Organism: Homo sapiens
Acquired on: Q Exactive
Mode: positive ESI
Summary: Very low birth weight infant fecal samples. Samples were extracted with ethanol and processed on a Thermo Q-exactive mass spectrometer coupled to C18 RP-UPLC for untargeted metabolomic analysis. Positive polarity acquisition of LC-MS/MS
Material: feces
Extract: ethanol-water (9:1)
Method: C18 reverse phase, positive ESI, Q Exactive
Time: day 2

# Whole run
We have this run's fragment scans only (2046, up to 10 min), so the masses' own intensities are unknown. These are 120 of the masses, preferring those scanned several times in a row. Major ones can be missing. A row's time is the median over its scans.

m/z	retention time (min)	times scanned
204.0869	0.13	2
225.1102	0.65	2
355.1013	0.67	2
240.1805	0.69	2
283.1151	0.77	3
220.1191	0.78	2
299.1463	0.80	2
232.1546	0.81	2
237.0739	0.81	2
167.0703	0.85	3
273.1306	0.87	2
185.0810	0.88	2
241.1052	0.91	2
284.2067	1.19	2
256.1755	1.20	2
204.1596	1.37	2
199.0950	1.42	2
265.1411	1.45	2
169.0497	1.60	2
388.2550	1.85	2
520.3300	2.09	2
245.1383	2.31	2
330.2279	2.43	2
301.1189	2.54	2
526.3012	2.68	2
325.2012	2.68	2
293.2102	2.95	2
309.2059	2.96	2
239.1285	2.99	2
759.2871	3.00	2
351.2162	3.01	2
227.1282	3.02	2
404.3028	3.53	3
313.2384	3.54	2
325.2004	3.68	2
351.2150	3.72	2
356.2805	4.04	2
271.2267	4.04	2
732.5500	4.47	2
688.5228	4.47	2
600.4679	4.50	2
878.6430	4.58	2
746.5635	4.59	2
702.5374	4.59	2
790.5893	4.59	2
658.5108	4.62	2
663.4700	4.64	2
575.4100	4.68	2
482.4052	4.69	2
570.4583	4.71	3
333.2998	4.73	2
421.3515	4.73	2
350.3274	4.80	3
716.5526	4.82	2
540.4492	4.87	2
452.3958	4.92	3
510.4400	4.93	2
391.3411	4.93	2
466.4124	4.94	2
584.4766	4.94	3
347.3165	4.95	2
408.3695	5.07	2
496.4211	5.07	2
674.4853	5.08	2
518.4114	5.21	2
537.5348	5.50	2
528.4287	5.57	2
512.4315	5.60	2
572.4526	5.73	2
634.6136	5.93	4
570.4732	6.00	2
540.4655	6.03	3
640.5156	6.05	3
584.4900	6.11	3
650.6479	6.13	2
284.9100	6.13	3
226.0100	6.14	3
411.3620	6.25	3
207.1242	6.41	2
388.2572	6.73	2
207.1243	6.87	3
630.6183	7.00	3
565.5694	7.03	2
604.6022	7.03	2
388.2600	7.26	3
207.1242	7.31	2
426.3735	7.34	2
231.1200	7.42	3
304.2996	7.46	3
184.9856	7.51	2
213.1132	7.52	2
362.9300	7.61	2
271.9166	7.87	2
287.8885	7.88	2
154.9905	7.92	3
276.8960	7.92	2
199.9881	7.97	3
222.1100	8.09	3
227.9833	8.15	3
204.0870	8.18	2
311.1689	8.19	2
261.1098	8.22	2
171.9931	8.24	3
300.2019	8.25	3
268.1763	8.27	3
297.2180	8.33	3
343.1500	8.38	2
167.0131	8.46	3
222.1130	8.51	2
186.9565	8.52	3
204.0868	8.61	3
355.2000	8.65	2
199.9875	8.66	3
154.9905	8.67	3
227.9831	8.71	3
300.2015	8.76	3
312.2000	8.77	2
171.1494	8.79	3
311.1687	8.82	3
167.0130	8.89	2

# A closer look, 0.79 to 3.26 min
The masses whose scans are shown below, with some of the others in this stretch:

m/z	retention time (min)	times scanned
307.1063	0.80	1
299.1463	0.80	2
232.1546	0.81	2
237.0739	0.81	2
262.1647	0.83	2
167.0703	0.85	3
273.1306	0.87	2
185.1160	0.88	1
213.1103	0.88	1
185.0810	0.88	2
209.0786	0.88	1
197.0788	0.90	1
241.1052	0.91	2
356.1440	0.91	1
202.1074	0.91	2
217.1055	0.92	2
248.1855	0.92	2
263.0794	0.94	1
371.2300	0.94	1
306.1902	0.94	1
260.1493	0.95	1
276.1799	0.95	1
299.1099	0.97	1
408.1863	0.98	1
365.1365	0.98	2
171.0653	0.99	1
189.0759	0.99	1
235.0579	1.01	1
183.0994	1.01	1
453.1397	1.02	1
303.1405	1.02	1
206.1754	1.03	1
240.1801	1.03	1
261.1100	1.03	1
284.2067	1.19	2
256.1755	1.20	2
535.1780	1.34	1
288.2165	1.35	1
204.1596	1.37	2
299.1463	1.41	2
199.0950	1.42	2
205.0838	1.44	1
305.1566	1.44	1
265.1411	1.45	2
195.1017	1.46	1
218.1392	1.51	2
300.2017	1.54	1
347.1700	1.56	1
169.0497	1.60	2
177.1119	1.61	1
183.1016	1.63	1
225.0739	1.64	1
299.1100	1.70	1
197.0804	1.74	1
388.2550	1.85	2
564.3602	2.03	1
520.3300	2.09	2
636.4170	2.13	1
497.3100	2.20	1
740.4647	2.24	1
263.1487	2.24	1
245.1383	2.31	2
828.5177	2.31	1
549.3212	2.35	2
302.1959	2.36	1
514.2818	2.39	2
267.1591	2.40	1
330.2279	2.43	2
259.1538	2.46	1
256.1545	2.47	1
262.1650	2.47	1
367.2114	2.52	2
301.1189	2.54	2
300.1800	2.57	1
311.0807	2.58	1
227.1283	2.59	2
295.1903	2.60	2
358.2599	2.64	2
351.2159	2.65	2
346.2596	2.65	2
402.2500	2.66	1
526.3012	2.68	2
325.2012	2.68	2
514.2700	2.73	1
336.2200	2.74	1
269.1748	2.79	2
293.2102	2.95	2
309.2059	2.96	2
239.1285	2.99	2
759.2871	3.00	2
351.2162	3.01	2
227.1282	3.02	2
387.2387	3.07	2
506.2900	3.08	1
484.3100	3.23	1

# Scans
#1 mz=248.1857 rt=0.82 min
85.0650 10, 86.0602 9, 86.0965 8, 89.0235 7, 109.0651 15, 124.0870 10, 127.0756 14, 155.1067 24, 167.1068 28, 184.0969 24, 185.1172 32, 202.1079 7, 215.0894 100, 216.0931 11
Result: Ion C12H26NO4+, likely [M+NH4]+ of C12H22O4; structure open.

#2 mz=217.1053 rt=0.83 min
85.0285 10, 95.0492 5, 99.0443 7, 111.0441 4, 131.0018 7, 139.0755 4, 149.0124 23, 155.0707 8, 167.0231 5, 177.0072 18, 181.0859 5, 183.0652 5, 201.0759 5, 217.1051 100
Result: Ion formula probably C9H14N4NaO+. This scan alone may not settle the call.

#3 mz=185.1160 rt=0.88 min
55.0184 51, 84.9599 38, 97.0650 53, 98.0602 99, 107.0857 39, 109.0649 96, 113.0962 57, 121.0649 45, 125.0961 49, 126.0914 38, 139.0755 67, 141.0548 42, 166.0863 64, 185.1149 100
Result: Neutral losses: C2H4O2 to 125.0961. Small ions: 107.0857 C8H11+, 55.0184 C3H3O+. No formula scored well. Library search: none.

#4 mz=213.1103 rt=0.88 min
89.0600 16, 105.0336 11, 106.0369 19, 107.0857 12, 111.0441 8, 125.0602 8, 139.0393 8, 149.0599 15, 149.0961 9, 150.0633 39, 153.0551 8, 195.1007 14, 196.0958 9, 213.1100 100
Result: Ion formula probably C9H18NaO4+. The call may need more than this one scan.

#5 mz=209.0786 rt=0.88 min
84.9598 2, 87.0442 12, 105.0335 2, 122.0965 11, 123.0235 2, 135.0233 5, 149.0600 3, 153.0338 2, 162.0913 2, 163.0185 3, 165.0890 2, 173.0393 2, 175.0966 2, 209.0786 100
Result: Ion formula probably C9H14NaO4+.

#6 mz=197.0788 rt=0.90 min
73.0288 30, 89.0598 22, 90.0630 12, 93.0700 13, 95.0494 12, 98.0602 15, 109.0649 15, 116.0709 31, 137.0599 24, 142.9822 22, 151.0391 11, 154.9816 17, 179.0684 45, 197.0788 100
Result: Ion C8H14NaO4+, likely [M+Na]+ of C8H14O4; structure open. This scan alone may not settle the call.
Annotated peaks: 73.0288: C3H5O2+; 89.0598: C4H9O2+; 93.0700: C7H9+; 95.0494: C6H7O+; 109.0649: C7H9O+; 137.0599: C8H9O2+; 179.0684: C8H12NaO3+ (H2O lost); 197.0788: C8H14NaO4+ (precursor)

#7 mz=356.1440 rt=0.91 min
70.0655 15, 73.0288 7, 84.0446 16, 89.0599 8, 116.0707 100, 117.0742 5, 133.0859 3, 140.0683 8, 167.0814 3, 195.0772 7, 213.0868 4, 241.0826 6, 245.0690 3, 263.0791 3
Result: Ion C15H22N3O7+, likely [M+H]+ of C15H21N3O7; structure open.
Ranked candidates: Glu-Glu-Pro, NC(CCC(=O)O)C(=O)NC(CCC(=O)O)C(=O)N1CCCC1C(=O)O as [M+H-H2O]+, p=0.18; O=C(O)CCC(NC(=O)C1CCC(=O)N1)C(=O)N1CCCC1C(=O)O as [M+H]+ (in silico), p=0.13; other, p=0.69
Annotated peaks: 70.0655: C4H8N+; 73.0288: C3H5O2+; 84.0446: C4H6NO+; 89.0599: C4H9O2+; 116.0707: C5H10NO2+; 195.0772: C9H11N2O3+; 213.0868: C9H13N2O4+; 241.0826: C10H13N2O5+

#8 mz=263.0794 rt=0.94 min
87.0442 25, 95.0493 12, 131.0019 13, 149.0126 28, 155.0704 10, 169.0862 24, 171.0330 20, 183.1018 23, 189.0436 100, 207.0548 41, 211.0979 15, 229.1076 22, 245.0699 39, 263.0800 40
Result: Neutral losses: H2O to 245.0699. Small ions: 87.0442 C4H7O2+. Tentative formulas, best first: C10H16ClN2O4+, score 0.21. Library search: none.

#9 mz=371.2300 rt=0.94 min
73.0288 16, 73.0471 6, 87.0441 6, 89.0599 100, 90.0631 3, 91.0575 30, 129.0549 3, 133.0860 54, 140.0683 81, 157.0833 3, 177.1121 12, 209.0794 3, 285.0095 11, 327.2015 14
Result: [M+H]+ of C16H34O9; best candidate, uncertain: Octaethylene glycol, OCCOCCOCCOCCOCCOCCOCCOCCO.
Ranked candidates for C16H34O9 [M+H]+: Octaethylene glycol, OCCOCCOCCOCCOCCOCCOCCOCCO, p=0.50; other, p=0.50
Annotated peaks: 73.0288: C3H5O2+; 87.0441: C4H7O2+; 89.0599: C4H9O2+; 133.0860: C6H13O3+; 177.1121: C8H17O4+; 327.2015: C14H31O8+ (C2H4O lost)

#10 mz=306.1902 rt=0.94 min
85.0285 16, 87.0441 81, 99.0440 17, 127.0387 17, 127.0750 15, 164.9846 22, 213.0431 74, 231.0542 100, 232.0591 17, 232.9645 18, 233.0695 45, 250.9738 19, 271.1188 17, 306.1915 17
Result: Ion formula probably C14H28NO6+. This scan alone may not settle the call.

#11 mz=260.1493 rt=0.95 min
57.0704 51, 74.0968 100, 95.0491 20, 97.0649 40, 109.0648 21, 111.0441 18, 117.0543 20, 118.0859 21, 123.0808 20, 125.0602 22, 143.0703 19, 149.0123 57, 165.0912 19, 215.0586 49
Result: Ion formula probably C12H22NO5+.
Annotated peaks: 57.0704: C4H9+; 74.0968: C4H12N+; 95.0491: C6H7O+; 97.0649: C6H9O+; 109.0648: C7H9O+; 111.0441: C6H7O2+; 117.0543: C5H9O3+; 118.0859: C5H12NO2+; 123.0808: C8H11O+; 125.0602: C7H9O2+; 143.0703: C7H11O3+; 165.0912: C10H13O2+

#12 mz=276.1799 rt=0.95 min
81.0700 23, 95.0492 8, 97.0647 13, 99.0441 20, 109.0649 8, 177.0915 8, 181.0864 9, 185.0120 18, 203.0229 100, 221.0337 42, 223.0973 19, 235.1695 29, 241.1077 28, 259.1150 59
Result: Ion formula probably C13H26NO5+. This scan alone may not settle the call. Some main peaks are unassigned, so the spectrum may be mixed.

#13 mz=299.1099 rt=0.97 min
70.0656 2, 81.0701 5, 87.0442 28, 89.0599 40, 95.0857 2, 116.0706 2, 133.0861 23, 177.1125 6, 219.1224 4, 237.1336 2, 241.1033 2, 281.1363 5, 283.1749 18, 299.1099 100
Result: Small ions: 89.0599 C4H9O2+, 87.0442 C4H7O2+, 81.0701 C6H9+, 70.0656 C4H8N+. Commonly read as 89.0599 (polyethylene glycol unit), though other structures fit. Tentative formulas, best first: C12H20NaO7+, score 0.24. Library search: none.

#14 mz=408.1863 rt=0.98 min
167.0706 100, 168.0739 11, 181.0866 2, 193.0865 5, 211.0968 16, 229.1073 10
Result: Tentatively COc1cc(CC(O)CO)cc(OC)c1OC1OC(CO)C(O)C(O)C1O or a related isomer (C17H26O10, [M+NH4]+).
Annotated peaks: 167.0706: C9H11O3+; 193.0865: C11H13O3+; 211.0968: C11H15O4+; 229.1073: C11H17O5+

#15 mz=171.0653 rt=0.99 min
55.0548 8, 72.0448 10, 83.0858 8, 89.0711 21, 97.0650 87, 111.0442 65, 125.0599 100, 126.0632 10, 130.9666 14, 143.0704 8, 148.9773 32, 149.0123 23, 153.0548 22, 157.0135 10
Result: Ion C8H11O4+, likely [M+H]+ of C8H10O4; structure open.
Annotated peaks: 55.0548: C4H7+; 83.0858: C6H11+ (C2O4 lost); 97.0650: C6H9O+ (C2H2O3 lost); 111.0442: C6H7O2+ (C2H4O2 lost); 125.0599: C7H9O2+ (CH2O2 lost); 143.0704: C7H11O3+ (CO lost); 153.0548: C8H9O3+ (H2O lost)

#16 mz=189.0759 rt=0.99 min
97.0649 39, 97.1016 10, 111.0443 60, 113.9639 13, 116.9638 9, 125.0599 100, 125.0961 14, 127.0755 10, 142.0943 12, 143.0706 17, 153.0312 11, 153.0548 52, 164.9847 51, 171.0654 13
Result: Ion C8H13O5+, likely [M+H]+ of C8H12O5; structure open.
Annotated peaks: 97.0649: C6H9O+ (C2H4O4 lost); 111.0443: C6H7O2+ (C2H6O3 lost); 125.0599: C7H9O2+ (CH2O2 + H2O lost); 127.0755: C7H11O2+ (CH2O3 lost); 143.0706: C7H11O3+ (CH2O2 lost); 153.0548: C8H9O3+ (2 H2O lost); 171.0654: C8H11O4+ (H2O lost)

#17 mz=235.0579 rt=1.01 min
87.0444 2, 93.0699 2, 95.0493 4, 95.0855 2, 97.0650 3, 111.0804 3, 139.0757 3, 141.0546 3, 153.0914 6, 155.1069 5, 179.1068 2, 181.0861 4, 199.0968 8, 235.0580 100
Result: Ion formula probably C10H12NaO5+. Another ion of the same compound would help confirm this.
Annotated peaks: 87.0444: C4H7O2+; 93.0699: C7H9+; 95.0493: C6H7O+; 95.0855: C7H11+; 97.0650: C6H9O+; 111.0804: C7H11O+; 139.0757: C8H11O2+ (C2HNaO3 lost); 141.0546: C7H9O3+ (C3H3NaO2 lost); 235.0580: C10H12NaO5+ (precursor)

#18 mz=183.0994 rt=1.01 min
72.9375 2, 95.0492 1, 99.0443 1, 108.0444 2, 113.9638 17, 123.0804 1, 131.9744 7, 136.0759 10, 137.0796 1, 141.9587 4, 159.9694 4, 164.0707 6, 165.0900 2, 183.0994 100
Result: Composition C6H11N6O+; not identified further. This scan alone may not settle the call.

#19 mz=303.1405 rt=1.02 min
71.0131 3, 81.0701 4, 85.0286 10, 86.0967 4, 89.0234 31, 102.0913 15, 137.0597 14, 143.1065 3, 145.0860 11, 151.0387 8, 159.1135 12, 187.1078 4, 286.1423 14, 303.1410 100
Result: Small ions: 89.0234 C3H5O3+, 86.0967 C5H12N+, 85.0286 C4H5O2+, 81.0701 C6H9+, 71.0131 C3H3O2+. No formula scored well. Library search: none.

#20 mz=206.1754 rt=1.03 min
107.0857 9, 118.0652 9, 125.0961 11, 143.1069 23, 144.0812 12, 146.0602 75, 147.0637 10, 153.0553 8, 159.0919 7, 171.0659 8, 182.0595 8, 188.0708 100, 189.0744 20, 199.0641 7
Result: Ion formula probably C10H24NO3+. This scan alone may not settle the call. Some main peaks are unassigned, so the spectrum may be mixed.

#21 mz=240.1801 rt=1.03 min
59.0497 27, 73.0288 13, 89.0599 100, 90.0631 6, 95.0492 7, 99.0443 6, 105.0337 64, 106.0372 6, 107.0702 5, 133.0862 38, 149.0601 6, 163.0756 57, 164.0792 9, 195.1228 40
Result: Ion formula probably C10H26NO5+. Likely class: Organooxygen compounds.
Ranked candidates for C10H22O5 [M+NH4]+: 3,6,9,12-Tetraoxatetradecan-1-ol, CCOCCOCCOCCOCCO, p=0.26; Tetraglyme, COCCOCCOCCOCCOC, p=0.05; other, p=0.69
Annotated peaks: 59.0497: C3H7O+; 73.0288: C3H5O2+; 89.0599: C4H9O2+; 95.0492: C6H7O+; 99.0443: C5H7O2+; 107.0702: C4H11O3+; 195.1228: C8H19O5+ (C2H7N lost)

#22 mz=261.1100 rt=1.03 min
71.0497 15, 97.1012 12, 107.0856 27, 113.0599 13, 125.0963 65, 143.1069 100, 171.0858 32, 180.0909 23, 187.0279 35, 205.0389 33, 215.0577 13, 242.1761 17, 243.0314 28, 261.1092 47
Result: Ion formula probably C13H18NaO4+. This scan alone may not settle the call.
Annotated peaks: 71.0497: C4H7O+; 97.1012: C7H13+; 107.0856: C8H11+; 113.0599: C6H9O2+; 125.0963: C8H13O+; 143.1069: C8H15O2+; 261.1092: C13H18NaO4+ (precursor)

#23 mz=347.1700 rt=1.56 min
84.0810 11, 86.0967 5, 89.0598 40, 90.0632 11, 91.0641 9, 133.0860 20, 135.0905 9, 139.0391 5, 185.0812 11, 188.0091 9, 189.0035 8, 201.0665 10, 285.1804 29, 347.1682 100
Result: Small ions: 89.0598 C4H9O2+, 86.0967 C5H12N+, 84.0810 C5H10N+. Commonly read as 89.0598 (polyethylene glycol unit), 84.0810 (lysine or pipecolate immonium), though other structures fit. No formula scored well. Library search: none.

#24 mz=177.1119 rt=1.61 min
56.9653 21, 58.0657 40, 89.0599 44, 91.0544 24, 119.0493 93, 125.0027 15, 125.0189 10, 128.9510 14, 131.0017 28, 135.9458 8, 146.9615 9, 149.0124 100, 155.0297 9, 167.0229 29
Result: Ion C8H17O4+, likely [M+H]+ of C8H16O4; structure open. Some main peaks are unassigned, so the spectrum may be mixed.

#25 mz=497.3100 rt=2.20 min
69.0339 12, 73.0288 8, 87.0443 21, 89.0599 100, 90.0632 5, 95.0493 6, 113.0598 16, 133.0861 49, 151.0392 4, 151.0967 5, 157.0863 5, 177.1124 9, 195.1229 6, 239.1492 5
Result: Small ions: 89.0599 C4H9O2+, 87.0443 C4H7O2+, 73.0288 C3H5O2+, 69.0339 C4H5O+. Commonly read as 89.0599 (polyethylene glycol unit), though other structures fit. Tentative formulas, best first: C27H45O8+, score 0.37. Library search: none.

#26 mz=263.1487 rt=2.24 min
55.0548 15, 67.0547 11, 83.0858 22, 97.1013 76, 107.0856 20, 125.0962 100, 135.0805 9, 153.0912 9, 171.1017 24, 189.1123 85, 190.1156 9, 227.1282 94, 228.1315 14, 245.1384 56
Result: Level 3: C12H22O6 | [M+H]+ | MG 9:1;O2 or isomer. The places of the oxygens and of any double bond are not determined.
Annotated peaks: 55.0548: C4H7+; 67.0547: C5H7+; 83.0858: C6H11+; 97.1013: C7H13+; 107.0856: C8H11+; 125.0962: C8H13O+; 135.0805: C9H11O+; 153.0912: C9H13O2+; 171.1017: C9H15O3+ (C3H8O3 lost); 189.1123: C9H17O4+ (C3H6O2 lost); 227.1282: C12H19O4+ (2 H2O lost); 245.1384: C12H21O5+ (H2O lost)

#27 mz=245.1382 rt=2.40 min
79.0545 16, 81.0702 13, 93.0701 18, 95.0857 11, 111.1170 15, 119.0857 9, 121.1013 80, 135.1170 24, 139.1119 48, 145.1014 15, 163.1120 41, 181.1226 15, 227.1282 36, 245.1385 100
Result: Appears at about the same time as scan 26, and together they fit one molecule, C12H22O6, as [M+H]+ there and [M+H-H2O]+ here. The ion is then C12H21O5+.
Ranked candidates for C12H20O5 [M+H]+: Pandangolide 1a, CC1CCCCCC(O)C(=O)C(O)CC(=O)O1, p=0.09; 6-[5-(carboxymethyl)oxolan-2-yl]hexanoic acid, O=C(O)CCCCCC1CCC(CC(=O)O)O1, p=0.05; O=C(O)CCCCCCCC1OC(=O)CC1O, p=0.03; other, p=0.83
Annotated peaks: 79.0545: C6H7+; 81.0702: C6H9+; 93.0701: C7H9+; 95.0857: C7H11+; 111.1170: C8H15+; 119.0857: C9H11+; 121.1013: C9H13+; 135.1170: C10H15+; 139.1119: C9H15O+; 145.1014: C11H13+; 163.1120: C11H15O+; 181.1226: C11H17O2+ (CH2O2 + H2O lost); 227.1282: C12H19O4+ (H2O lost); 245.1385: C12H21O5+ (precursor)

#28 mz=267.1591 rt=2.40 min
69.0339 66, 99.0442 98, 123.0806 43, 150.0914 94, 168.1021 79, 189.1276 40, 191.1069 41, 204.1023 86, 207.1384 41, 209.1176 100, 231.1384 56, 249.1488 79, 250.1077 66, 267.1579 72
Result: Composition C15H23O4+; not identified further.
Annotated peaks: 69.0339: C4H5O+; 99.0442: C5H7O2+; 123.0806: C8H11O+; 189.1276: C13H17O+ (C2H6O3 lost); 191.1069: C12H15O2+ (C3H8O2 lost); 207.1384: C13H19O2+ (C2H4O2 lost); 209.1176: C12H17O3+ (C3H6O lost); 231.1384: C15H19O2+ (2 H2O lost); 249.1488: C15H21O3+ (H2O lost); 267.1579: C15H23O4+ (precursor)

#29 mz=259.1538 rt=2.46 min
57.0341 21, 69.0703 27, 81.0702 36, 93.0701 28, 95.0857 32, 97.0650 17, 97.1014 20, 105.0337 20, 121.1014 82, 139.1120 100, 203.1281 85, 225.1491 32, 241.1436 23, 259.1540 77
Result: Ion C13H23O5+, likely [M+H]+ of C13H22O5; structure open.
Ranked candidates for C13H22O5 [M+H]+: 10-(oxiran-2-ylmethoxy)-10-oxodecanoic acid, O=C(O)CCCCCCCCC(=O)OCC1CO1, p=0.09; O=C1CCCCCCCCC(=O)OCC(O)CO1 (in silico), p=0.03; other, p=0.88
Annotated peaks: 57.0341: C3H5O+; 69.0703: C5H9+; 81.0702: C6H9+; 93.0701: C7H9+; 95.0857: C7H11+; 97.0650: C6H9O+; 97.1014: C7H13+; 105.0337: C7H5O+; 121.1014: C9H13+; 139.1120: C9H15O+; 203.1281: C10H19O4+ (C3H4O lost); 241.1436: C13H21O4+ (H2O lost); 259.1540: C13H23O5+ (precursor)

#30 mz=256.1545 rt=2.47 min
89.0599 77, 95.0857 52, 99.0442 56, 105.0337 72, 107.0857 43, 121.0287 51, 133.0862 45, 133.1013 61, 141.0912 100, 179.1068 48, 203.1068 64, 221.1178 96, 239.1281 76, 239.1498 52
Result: Ion C13H22NO4+, likely [M+NH4]+ of C13H18O4; structure open.
Annotated peaks: 89.0599: C4H9O2+; 95.0857: C7H11+; 99.0442: C5H7O2+; 105.0337: C7H5O+; 107.0857: C8H11+; 121.0287: C7H5O2+; 133.0862: C6H13O3+; 133.1013: C10H13+; 141.0912: C8H13O2+; 179.1068: C11H15O2+ (C2H7NO2 lost); 203.1068: C13H15O2+ (2 H2O + NH3 lost); 221.1178: C13H17O3+ (H2O + NH3 lost); 239.1281: C13H19O4+ (NH3 lost)

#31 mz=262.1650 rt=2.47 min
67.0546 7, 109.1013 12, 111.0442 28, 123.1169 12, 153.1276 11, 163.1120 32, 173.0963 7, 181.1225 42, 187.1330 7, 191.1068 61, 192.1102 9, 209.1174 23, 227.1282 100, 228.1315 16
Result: Ion C12H24NO5+, likely [M+NH4]+ of C12H20O5; structure open.
Annotated peaks: 67.0546: C5H7+; 109.1013: C8H13+; 111.0442: C6H7O2+; 123.1169: C9H15+; 153.1276: C10H17O+; 163.1120: C11H15O+; 173.0963: C12H13O+; 181.1225: C11H17O2+; 187.1330: C10H19O3+ (C2H5NO2 lost); 191.1068: C12H15O2+; 209.1174: C12H17O3+ (2 H2O + NH3 lost); 227.1282: C12H19O4+ (H2O + NH3 lost)

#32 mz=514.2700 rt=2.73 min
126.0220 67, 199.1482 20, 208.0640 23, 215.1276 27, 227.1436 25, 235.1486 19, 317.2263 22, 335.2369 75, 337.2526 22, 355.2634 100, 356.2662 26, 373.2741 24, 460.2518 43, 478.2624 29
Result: No formula scored well. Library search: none.

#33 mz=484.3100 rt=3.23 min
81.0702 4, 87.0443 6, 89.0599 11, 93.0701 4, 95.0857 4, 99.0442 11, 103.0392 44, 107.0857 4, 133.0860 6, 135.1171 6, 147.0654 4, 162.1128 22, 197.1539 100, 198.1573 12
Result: Composition C22H46NO10+; not identified further.
Annotated peaks: 87.0443: C4H7O2+; 89.0599: C4H9O2+; 93.0701: C7H9+; 95.0857: C7H11+; 99.0442: C5H7O2+; 103.0392: C4H7O3+; 133.0860: C6H13O3+; 135.1171: C10H15+; 147.0654: C6H11O4+; 162.1128: C7H16NO3+; 197.1539: C12H21O2+

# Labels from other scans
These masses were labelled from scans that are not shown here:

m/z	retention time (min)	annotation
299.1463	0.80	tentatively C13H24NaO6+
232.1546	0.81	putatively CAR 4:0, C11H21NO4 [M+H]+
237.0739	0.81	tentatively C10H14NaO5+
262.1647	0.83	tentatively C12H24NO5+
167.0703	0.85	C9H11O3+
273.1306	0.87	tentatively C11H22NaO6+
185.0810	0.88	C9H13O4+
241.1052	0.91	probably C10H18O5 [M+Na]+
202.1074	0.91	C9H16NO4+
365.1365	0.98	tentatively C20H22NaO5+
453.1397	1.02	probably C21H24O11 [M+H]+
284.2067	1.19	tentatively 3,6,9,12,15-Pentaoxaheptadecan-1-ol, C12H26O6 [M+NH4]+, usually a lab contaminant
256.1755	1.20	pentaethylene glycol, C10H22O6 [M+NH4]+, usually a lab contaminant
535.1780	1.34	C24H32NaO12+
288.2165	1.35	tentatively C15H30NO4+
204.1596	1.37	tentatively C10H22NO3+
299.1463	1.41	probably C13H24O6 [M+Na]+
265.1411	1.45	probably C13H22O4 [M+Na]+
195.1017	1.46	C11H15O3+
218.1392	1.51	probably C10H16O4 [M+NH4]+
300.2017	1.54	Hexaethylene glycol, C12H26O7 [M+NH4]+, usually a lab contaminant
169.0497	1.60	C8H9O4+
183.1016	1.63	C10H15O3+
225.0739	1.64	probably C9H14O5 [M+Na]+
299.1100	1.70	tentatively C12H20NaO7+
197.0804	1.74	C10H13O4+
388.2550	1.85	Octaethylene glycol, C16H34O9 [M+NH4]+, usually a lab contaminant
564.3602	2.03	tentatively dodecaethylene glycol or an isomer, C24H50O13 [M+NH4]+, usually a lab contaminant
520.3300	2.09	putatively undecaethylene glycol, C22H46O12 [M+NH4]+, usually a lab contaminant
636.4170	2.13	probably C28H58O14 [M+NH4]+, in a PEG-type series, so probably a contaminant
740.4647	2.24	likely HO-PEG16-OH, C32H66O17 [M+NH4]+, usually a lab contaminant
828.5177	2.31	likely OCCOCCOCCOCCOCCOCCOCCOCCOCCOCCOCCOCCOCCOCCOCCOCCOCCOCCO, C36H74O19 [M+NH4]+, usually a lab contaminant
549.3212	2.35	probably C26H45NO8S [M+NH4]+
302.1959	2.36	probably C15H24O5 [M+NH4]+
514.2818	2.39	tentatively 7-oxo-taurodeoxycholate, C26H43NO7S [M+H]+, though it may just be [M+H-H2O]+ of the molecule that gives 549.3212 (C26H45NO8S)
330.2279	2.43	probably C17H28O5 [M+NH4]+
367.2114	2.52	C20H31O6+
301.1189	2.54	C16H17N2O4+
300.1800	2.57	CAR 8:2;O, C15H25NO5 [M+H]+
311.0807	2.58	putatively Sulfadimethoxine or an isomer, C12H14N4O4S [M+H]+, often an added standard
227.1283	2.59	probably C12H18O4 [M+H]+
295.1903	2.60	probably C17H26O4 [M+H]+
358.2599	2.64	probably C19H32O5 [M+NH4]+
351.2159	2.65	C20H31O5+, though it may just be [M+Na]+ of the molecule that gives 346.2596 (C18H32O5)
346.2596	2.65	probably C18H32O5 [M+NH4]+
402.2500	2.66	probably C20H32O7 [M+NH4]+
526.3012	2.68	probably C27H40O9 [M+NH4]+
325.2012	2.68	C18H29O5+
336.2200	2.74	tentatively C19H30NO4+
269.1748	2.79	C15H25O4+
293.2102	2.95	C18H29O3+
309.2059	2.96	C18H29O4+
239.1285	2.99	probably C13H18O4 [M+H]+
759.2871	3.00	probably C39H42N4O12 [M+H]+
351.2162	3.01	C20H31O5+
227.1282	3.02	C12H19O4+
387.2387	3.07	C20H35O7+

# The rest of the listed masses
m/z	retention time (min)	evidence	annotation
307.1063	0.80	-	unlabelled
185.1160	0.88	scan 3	unlabelled
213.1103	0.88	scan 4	tentatively C9H18NaO4+
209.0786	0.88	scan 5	tentatively C9H14NaO4+
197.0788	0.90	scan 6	probably C8H14O4 [M+Na]+
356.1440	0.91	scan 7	probably C15H21N3O7 [M+H]+
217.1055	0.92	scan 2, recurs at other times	tentatively C9H14N4NaO+ (perhaps background, or a peak's tail)
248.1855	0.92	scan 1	probably C12H22O4 [M+NH4]+
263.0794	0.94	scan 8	unlabelled
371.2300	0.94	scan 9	tentatively Octaethylene glycol, C16H34O9 [M+H]+, usually a lab contaminant
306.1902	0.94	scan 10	tentatively C14H28NO6+
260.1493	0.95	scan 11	tentatively C12H22NO5+
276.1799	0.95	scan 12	tentatively C13H26NO5+ (the spectrum may be mixed)
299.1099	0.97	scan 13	unlabelled
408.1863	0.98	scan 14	tentatively COc1cc(CC(O)CO)cc(OC)c1OC1OC(CO)C(O)C(O)C1O or an isomer, C17H26O10 [M+NH4]+
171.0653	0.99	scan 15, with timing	probably [M+H-H2O]+ of the molecule that gives 189.0759 (C8H12O5)
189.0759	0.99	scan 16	probably C8H12O5 [M+H]+
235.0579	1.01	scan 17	tentatively C10H12NaO5+
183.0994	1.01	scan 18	probably C6H11N6O+
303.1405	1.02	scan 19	unlabelled
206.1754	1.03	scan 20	tentatively C10H24NO3+ (the spectrum may be mixed)
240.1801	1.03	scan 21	tentatively C10H26NO5+
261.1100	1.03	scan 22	tentatively C13H18NaO4+
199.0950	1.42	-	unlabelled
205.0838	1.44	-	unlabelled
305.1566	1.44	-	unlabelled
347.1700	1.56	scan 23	unlabelled
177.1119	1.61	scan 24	probably C8H16O4 [M+H]+ (the spectrum may be mixed)
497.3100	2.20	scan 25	unlabelled
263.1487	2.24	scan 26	tentatively MG 9:1;O2 or an isomer, C12H22O6 [M+H]+
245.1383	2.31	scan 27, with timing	probably [M+H-H2O]+ of the molecule that gives 263.1487 (tentatively MG 9:1;O2 or an isomer)
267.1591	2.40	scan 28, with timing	probably [M+H-H2O]+ of the molecule that gives 302.1959 (C15H24O5)
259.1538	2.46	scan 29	probably C13H22O5 [M+H]+
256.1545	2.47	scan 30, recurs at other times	probably C13H18O4 [M+NH4]+ (perhaps background, or a peak's tail)
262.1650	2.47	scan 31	probably C12H20O5 [M+NH4]+
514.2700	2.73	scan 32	unlabelled
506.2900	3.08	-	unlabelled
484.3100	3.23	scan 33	C22H46NO10+

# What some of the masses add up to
- At 0.99 min, 2 masses probably come from one molecule, C8H12O5: 189.0759 [M+H]+ and 171.0653 [M+H-H2O]+.
- At 2.24 min, 2 masses probably come from one molecule, tentatively MG 9:1;O2 or an isomer (C12H22O6): 263.1487 [M+H]+ and 245.1383 [M+H-H2O]+.
- At 2.36 min, 2 masses probably come from one molecule, C15H24O5: 302.1959 [M+NH4]+ and 267.1591 [M+H-H2O]+.